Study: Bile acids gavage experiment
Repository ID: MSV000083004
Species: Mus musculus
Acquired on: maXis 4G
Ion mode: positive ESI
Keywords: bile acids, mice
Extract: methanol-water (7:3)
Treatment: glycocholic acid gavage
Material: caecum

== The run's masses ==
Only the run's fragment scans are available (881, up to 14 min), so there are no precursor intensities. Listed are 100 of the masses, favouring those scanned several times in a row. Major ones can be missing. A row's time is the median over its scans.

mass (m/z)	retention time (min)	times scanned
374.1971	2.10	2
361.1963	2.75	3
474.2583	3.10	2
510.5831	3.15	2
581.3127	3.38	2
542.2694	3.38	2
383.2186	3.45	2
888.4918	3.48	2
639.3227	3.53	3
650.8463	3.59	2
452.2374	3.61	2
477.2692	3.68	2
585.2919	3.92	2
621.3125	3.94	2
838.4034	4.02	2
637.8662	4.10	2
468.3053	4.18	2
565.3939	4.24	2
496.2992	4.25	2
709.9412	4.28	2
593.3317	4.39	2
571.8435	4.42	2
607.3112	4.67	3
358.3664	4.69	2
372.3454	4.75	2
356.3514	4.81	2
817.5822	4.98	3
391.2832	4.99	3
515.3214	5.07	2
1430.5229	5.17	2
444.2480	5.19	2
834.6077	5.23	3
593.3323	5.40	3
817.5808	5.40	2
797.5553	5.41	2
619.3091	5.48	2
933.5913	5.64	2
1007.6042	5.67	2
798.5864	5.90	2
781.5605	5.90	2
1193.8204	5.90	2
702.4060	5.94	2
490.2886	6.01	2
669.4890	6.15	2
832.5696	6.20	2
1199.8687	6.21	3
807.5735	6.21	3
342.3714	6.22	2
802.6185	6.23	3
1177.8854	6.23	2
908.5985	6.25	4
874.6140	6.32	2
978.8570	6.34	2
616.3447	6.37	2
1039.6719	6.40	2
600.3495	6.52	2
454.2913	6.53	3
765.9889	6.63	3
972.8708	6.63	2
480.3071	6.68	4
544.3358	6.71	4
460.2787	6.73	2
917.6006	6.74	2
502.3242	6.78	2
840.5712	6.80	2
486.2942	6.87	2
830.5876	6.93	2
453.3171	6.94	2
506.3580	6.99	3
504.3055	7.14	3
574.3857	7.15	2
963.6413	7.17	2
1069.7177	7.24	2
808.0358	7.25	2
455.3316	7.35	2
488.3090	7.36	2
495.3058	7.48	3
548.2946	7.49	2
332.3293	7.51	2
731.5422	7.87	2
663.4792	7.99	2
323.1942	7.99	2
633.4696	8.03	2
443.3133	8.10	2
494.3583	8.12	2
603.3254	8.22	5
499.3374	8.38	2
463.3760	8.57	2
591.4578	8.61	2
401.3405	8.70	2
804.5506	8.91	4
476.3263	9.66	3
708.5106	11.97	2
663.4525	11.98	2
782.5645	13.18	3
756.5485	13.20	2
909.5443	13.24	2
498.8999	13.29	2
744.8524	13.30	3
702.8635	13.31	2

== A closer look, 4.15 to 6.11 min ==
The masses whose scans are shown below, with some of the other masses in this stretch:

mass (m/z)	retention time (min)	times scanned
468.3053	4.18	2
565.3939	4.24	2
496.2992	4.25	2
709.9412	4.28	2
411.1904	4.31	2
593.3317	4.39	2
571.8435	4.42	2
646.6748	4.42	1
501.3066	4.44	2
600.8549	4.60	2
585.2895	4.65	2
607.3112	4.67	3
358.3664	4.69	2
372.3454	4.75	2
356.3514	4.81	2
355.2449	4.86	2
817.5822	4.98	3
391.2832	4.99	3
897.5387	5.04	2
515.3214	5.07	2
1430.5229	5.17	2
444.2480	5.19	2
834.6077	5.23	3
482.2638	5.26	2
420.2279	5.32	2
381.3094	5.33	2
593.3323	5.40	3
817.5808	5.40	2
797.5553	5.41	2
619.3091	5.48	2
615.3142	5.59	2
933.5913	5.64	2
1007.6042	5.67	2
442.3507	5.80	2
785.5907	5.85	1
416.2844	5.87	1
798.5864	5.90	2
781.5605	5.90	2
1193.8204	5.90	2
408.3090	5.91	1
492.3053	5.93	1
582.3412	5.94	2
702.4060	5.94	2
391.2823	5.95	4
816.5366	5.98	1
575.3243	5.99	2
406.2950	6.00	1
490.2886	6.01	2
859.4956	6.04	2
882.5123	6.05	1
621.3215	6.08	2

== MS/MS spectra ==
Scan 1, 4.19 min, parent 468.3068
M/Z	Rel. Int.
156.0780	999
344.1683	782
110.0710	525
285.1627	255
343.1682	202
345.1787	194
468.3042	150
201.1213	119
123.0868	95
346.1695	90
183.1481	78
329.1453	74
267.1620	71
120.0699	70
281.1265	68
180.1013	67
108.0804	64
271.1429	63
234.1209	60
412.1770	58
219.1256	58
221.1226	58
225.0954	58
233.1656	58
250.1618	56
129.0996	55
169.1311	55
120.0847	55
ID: Best ion formula, uncertain: C24H42N3O6+. This scan alone may not settle the call.

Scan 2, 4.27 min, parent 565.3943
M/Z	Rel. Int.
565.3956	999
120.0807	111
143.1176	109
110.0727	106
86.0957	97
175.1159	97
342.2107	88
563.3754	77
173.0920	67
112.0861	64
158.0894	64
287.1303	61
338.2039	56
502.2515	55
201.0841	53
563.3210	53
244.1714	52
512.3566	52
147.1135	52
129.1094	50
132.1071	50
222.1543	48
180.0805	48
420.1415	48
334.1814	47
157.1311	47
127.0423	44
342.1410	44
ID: Ion formula C30H53N4O6+; adduct and structure open. This scan alone may not settle the call. Estimated probability 0.90.
Fragment ions: m/z 565.3956 precursor | m/z 512.3566 C26H48N4O6+• | m/z 287.1303 C18H15N4+ | m/z 244.1714 C16H22NO+ | m/z 180.0805 C13H10N+ | m/z 173.0920 C7H13N2O3+ | m/z 147.1135 C6H15N2O2+ | m/z 143.1176 C7H15N2O+ | m/z 127.0423 C9H5N+• | m/z 120.0807 C8H10N+ | m/z 112.0861 C5H10N3+ | m/z 86.0957 C5H12N+

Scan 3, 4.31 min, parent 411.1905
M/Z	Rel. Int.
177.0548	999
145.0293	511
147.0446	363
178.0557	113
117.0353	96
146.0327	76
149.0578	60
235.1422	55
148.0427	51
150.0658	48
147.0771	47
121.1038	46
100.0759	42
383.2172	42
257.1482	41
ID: [M+H]+ of C23H26N2O5, probably COc1cc(C=CC(=O)NCCCCNC(=O)C=Cc2ccc(O)cc2)ccc1O. Estimated probability 0.76.
Ranked candidates for C23H26N2O5 [M+H]+: COc1cc(C=CC(=O)NCCCCNC(=O)C=Cc2ccc(O)cc2)ccc1O 0.76 | something else 0.24
Fragment ions: m/z 177.0548 C10H9O3+ feruloyl acylium | m/z 147.0771 C5H11N2O3+ | m/z 147.0446 C9H7O2+ coumaroyl acylium | m/z 145.0293 C9H5O2+ | m/z 100.0759 C5H10NO+

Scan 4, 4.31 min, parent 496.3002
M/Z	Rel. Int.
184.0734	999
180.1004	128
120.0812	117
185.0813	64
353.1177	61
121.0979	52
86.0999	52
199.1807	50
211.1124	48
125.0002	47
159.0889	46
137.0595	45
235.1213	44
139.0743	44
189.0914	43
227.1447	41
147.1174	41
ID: A weak lead: PC 15:0, C23H46NO8P, [M+H]+. Estimated probability 0.62.
Fragment ions: m/z 227.1447 C16H19O+ | m/z 211.1124 C15H15O+ | m/z 189.0914 C12H13O2+ | m/z 185.0813 C9H13O4+ | m/z 184.0734 C5H15NO4P+ | m/z 147.1174 C11H15+ | m/z 137.0595 C8H9O2+ | m/z 125.0002 C2H6O4P+ | m/z 120.0812 C8H10N+

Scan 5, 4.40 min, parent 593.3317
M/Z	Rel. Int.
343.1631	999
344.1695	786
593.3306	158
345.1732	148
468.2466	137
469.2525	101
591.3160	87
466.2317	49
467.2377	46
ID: Ion C33H45N4O6+, likely [M+H]+ of C33H44N4O6; structure open. Estimated probability 0.88. Likely class: Tetrapyrroles and derivatives.
Ranked candidates for C33H44N4O6 [M+H]+: CCC1=C(C)C(=O)NC1CC1=NC(=Cc2[nH]c(CC3NC(=O)C(CC)C3C)c(C)c2CCC(=O)O)C(CCC(=O)O)=C1C (in silico) 0.12 | CCC=C(C)C(Cc1[nH]c(C=C2N=C(CC3NC(=O)C(C)=C3CC)C(C)=C2CCC(=O)O)c(CCC(=O)O)c1C)NC=O 0.04 | something else 0.84
Fragment ions: m/z 593.3306 precursor | m/z 469.2525 C30H33N2O3+ | m/z 466.2317 C26H32N3O5+ | m/z 344.1695 C14H24N4O6+• | m/z 343.1631 C14H23N4O6+

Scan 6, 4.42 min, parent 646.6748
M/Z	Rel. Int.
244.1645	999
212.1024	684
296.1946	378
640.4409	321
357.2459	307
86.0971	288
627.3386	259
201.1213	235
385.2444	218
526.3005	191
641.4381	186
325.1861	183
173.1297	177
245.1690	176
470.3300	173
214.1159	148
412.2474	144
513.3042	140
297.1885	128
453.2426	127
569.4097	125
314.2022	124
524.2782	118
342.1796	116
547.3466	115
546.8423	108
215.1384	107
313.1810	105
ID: Low-mass fragments fit 86.0971 C5H12N+. Possible markers: 86.0971 (leucine or isoleucine immonium). Formula: undetermined. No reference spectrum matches.

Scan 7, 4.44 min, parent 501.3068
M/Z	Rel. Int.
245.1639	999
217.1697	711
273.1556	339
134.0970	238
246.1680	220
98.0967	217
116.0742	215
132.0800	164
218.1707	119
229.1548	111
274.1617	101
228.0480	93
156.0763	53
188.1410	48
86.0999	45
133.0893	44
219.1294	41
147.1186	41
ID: Low-mass fragments fit 156.0763 C6H10N3O2+, 134.0970 C9H12N+, 98.0967 C6H12N+. Formula: undetermined. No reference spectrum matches.

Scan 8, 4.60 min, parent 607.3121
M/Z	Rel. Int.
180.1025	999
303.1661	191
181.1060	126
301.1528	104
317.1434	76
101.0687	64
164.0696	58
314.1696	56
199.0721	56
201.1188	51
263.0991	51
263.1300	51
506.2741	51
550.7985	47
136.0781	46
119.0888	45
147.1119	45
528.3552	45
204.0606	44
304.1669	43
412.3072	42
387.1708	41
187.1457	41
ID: Ion C33H43N4O7+, likely [M+H]+ of C33H42N4O7; structure open. Estimated probability 0.82. Likely class: Tetrapyrroles and derivatives. This scan alone may not settle the call.
Fragment ions: m/z 387.1708 C24H23N2O3+ | m/z 314.1696 C14H24N3O5+ | m/z 303.1661 C12H23N4O5+ | m/z 263.0991 C8H15N4O6+ | m/z 204.0606 C6H10N3O5+ | m/z 199.0721 C8H11N2O4+ | m/z 180.1025 C10H14NO2+

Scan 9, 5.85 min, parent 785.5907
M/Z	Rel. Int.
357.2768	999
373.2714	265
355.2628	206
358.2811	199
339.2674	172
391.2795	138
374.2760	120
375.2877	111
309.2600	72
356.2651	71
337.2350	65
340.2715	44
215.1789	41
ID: Ion formula C48H81O8+; adduct and structure open. This scan alone may not settle the call.

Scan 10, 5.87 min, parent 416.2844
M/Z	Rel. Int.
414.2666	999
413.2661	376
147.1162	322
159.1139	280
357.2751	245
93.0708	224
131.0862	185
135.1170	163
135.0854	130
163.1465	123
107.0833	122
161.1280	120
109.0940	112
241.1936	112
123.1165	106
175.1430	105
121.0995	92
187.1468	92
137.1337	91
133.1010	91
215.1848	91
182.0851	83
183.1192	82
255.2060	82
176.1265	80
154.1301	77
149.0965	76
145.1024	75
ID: Low-mass fragments fit 145.1024 C11H13+, 137.1337 C10H17+, 135.1170 C10H15+, 133.1010 C10H13+, 131.0862 C10H11+, 123.1165 C9H15+, 93.0708 C7H9+. Formula: undetermined. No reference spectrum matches.

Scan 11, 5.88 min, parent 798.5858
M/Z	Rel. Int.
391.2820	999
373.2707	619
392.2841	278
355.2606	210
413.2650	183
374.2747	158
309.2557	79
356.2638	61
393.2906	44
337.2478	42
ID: Ion formula C48H80NO8+; adduct and structure open. This ion alone may not settle the call.

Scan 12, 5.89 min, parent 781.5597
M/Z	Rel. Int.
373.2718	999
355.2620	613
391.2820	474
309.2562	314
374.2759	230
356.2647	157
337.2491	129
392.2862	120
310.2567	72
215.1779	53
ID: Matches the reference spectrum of 12-Ketolithocholic acid. Formula C24H38O4, ion [2M+H]+, structure CC(CCC(=O)O)C1CCC2C3CCC4CC(O)CCC4(C)C3CC(=O)C12C.
Fragment ions: m/z 355.2620 C24H35O2+ | m/z 309.2562 C23H33+

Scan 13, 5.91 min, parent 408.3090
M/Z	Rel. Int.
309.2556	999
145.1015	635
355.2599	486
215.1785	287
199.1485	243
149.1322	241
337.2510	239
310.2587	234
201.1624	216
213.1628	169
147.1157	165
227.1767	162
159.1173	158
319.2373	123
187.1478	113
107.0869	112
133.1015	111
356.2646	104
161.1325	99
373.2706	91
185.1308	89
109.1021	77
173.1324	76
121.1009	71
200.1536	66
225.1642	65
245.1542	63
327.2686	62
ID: Elutes with scan 12, and together they fit one molecule, C24H38O4, as [2M+H]+ there and [M+NH4]+ here. The ion is then C24H42NO4+.

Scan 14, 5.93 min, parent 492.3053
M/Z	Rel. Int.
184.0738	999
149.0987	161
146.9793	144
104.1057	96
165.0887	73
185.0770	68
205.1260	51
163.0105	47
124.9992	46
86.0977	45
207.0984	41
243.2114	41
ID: Ion C24H47NO7P+, likely [M+H]+ of C24H46NO7P; structure open. Estimated probability 0.76. Likely class: Glycerophospholipids.
Fragment ions: m/z 243.2114 C18H27+ | m/z 184.0738 C5H15NO4P+ | m/z 124.9992 C2H6O4P+

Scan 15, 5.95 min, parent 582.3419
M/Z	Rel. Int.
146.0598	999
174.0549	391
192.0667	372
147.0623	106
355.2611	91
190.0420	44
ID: Best ion formula, uncertain: C34H48NO7+. Estimated probability 0.51.
Fragment ions: m/z 192.0667 C10H10NO3+ | m/z 174.0549 C10H8NO2+ | m/z 146.0598 C9H8NO+

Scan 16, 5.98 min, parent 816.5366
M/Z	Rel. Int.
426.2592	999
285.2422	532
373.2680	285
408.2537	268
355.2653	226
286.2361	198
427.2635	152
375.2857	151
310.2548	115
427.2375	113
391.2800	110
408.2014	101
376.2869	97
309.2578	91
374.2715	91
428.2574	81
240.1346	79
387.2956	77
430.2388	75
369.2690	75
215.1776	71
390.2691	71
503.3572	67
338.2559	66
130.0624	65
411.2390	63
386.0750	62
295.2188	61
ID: Best ion formula, uncertain: C48H75NNaO8+. This ion alone may not settle the call. Estimated probability 0.52.
Fragment ions: m/z 411.2390 C22H35O7+ | m/z 391.2800 C22H40NaO4+ | m/z 376.2869 C23H38NO3+ | m/z 375.2857 C22H40NaO3+ | m/z 355.2653 C24H35O2+ | m/z 338.2559 C16H36NO6+ | m/z 310.2548 C22H32N+ | m/z 285.2422 C17H33O3+ | m/z 130.0624 C7H9NNa+

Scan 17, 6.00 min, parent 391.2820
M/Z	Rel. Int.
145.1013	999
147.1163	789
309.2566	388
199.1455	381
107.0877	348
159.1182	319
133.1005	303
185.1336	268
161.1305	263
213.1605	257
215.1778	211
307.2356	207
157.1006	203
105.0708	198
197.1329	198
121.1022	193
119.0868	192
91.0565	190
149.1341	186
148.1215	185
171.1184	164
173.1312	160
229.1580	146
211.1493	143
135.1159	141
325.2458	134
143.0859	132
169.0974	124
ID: Comes out with scan 12, and together they fit one molecule, C24H38O4, as [2M+H]+ there and [M+H]+ here. Likely 12-Ketolithocholic acid, CC(CCC(=O)O)C1CCC2C3CCC4CC(O)CCC4(C)C3CC(=O)C12C or a close isomer (C24H38O4, [M+H]+). Estimated probability 0.86.
Ranked candidates for C24H38O4 [M+H]+: 12-Ketolithocholic acid, CC(CCC(=O)O)C1CCC2C3CCC4CC(O)CCC4(C)C3CC(=O)C12C 0.49 | 7beta-Hydroxy-12-oxo-5beta-cholan-24-oic Acid, CC(CCC(=O)O)C1CCC2C3C(O)CC4CCCCC4(C)C3CC(=O)C12C 0.04 | something else 0.47
Fragment ions: m/z 309.2566 C23H33+ | m/z 229.1580 C16H21O+ | m/z 211.1493 C16H19+ | m/z 197.1329 C15H17+ | m/z 185.1336 C14H17+ | m/z 157.1006 C12H13+ | m/z 147.1163 C11H15+ | m/z 145.1013 C11H13+ | m/z 143.0859 C11H11+ | m/z 133.1005 C10H13+ | m/z 121.1022 C9H13+ | m/z 119.0868 C9H11+ | m/z 105.0708 C8H9+

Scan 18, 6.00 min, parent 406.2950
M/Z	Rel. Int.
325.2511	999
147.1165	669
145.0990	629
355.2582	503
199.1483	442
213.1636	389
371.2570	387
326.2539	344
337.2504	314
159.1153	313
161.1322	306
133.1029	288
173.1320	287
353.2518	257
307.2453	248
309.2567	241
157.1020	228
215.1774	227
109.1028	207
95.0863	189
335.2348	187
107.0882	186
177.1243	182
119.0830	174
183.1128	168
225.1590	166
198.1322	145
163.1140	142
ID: Ion C24H40NO4+, likely [M+NH4]+ of C24H36O4; structure open.

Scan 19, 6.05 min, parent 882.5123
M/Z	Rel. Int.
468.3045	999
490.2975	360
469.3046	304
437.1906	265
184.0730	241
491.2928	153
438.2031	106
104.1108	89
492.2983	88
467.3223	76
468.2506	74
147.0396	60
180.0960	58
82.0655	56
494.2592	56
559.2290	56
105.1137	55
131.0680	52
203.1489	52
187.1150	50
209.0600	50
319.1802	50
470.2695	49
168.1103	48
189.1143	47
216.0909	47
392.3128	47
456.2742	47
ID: Low-mass fragments fit 105.1137 C3H13N4+, 82.0655 C5H8N+. Formula: undetermined. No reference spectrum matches.

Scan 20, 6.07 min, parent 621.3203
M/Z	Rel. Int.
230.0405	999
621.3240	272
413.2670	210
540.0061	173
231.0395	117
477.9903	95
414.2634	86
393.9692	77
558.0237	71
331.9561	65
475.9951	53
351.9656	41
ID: Best ion formula, uncertain: C31H50NaO11+. Estimated probability 0.57.

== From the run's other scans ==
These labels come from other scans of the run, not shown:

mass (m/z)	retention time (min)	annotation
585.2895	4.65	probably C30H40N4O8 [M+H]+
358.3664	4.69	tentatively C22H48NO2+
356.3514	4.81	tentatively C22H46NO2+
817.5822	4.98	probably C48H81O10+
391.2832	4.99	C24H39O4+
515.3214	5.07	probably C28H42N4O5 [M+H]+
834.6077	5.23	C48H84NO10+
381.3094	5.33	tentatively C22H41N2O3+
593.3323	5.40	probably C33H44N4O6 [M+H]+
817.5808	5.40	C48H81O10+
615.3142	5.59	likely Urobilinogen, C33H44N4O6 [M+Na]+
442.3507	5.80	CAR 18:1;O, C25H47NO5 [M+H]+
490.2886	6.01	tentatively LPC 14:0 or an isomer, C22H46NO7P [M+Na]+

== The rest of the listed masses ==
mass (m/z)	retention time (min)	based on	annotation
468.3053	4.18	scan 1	tentatively C24H42N3O6+
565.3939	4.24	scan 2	probably C30H53N4O6+
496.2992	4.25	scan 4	tentatively PC 15:0, C23H46NO8P [M+H]+
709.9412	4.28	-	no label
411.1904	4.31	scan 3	likely COc1cc(C=CC(=O)NCCCCNC(=O)C=Cc2ccc(O)cc2)ccc1O, C23H26N2O5 [M+H]+
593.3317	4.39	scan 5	probably C33H44N4O6 [M+H]+
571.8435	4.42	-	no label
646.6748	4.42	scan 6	no label
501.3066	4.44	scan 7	no label
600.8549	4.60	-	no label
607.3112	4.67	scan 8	probably C33H42N4O7 [M+H]+
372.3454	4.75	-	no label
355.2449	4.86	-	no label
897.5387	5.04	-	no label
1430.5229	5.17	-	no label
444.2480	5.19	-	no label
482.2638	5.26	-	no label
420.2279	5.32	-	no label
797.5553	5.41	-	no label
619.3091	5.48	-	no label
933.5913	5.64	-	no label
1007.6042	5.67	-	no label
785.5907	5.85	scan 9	probably C48H81O8+
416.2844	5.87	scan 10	no label
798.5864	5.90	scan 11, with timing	probably [2M+NH4]+ of the molecule that gives 391.2823 (likely 12-Ketolithocholic acid or an isomer)
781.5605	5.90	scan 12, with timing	probably [2M+H]+ of the molecule that gives 391.2823 (likely 12-Ketolithocholic acid or an isomer)
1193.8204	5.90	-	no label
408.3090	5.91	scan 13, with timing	probably [M+NH4]+ of the molecule that gives 391.2823 (likely 12-Ketolithocholic acid or an isomer)
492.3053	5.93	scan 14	probably C24H46NO7P [M+H]+
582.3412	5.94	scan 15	tentatively C34H48NO7+
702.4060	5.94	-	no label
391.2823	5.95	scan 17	likely 12-Ketolithocholic acid or an isomer, C24H38O4 [M+H]+
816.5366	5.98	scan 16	tentatively C48H75NNaO8+
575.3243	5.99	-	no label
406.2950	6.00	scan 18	probably C24H36O4 [M+NH4]+
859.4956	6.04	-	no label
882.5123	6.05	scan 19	no label
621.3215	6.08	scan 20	tentatively C31H50NaO11+

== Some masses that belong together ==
- At 5.95 min, 4 masses probably come from one molecule, likely 12-Ketolithocholic acid or an isomer (C24H38O4): 391.2823 [M+H]+, 408.3090 [M+NH4]+, 781.5605 [2M+H]+ and 798.5864 [2M+NH4]+.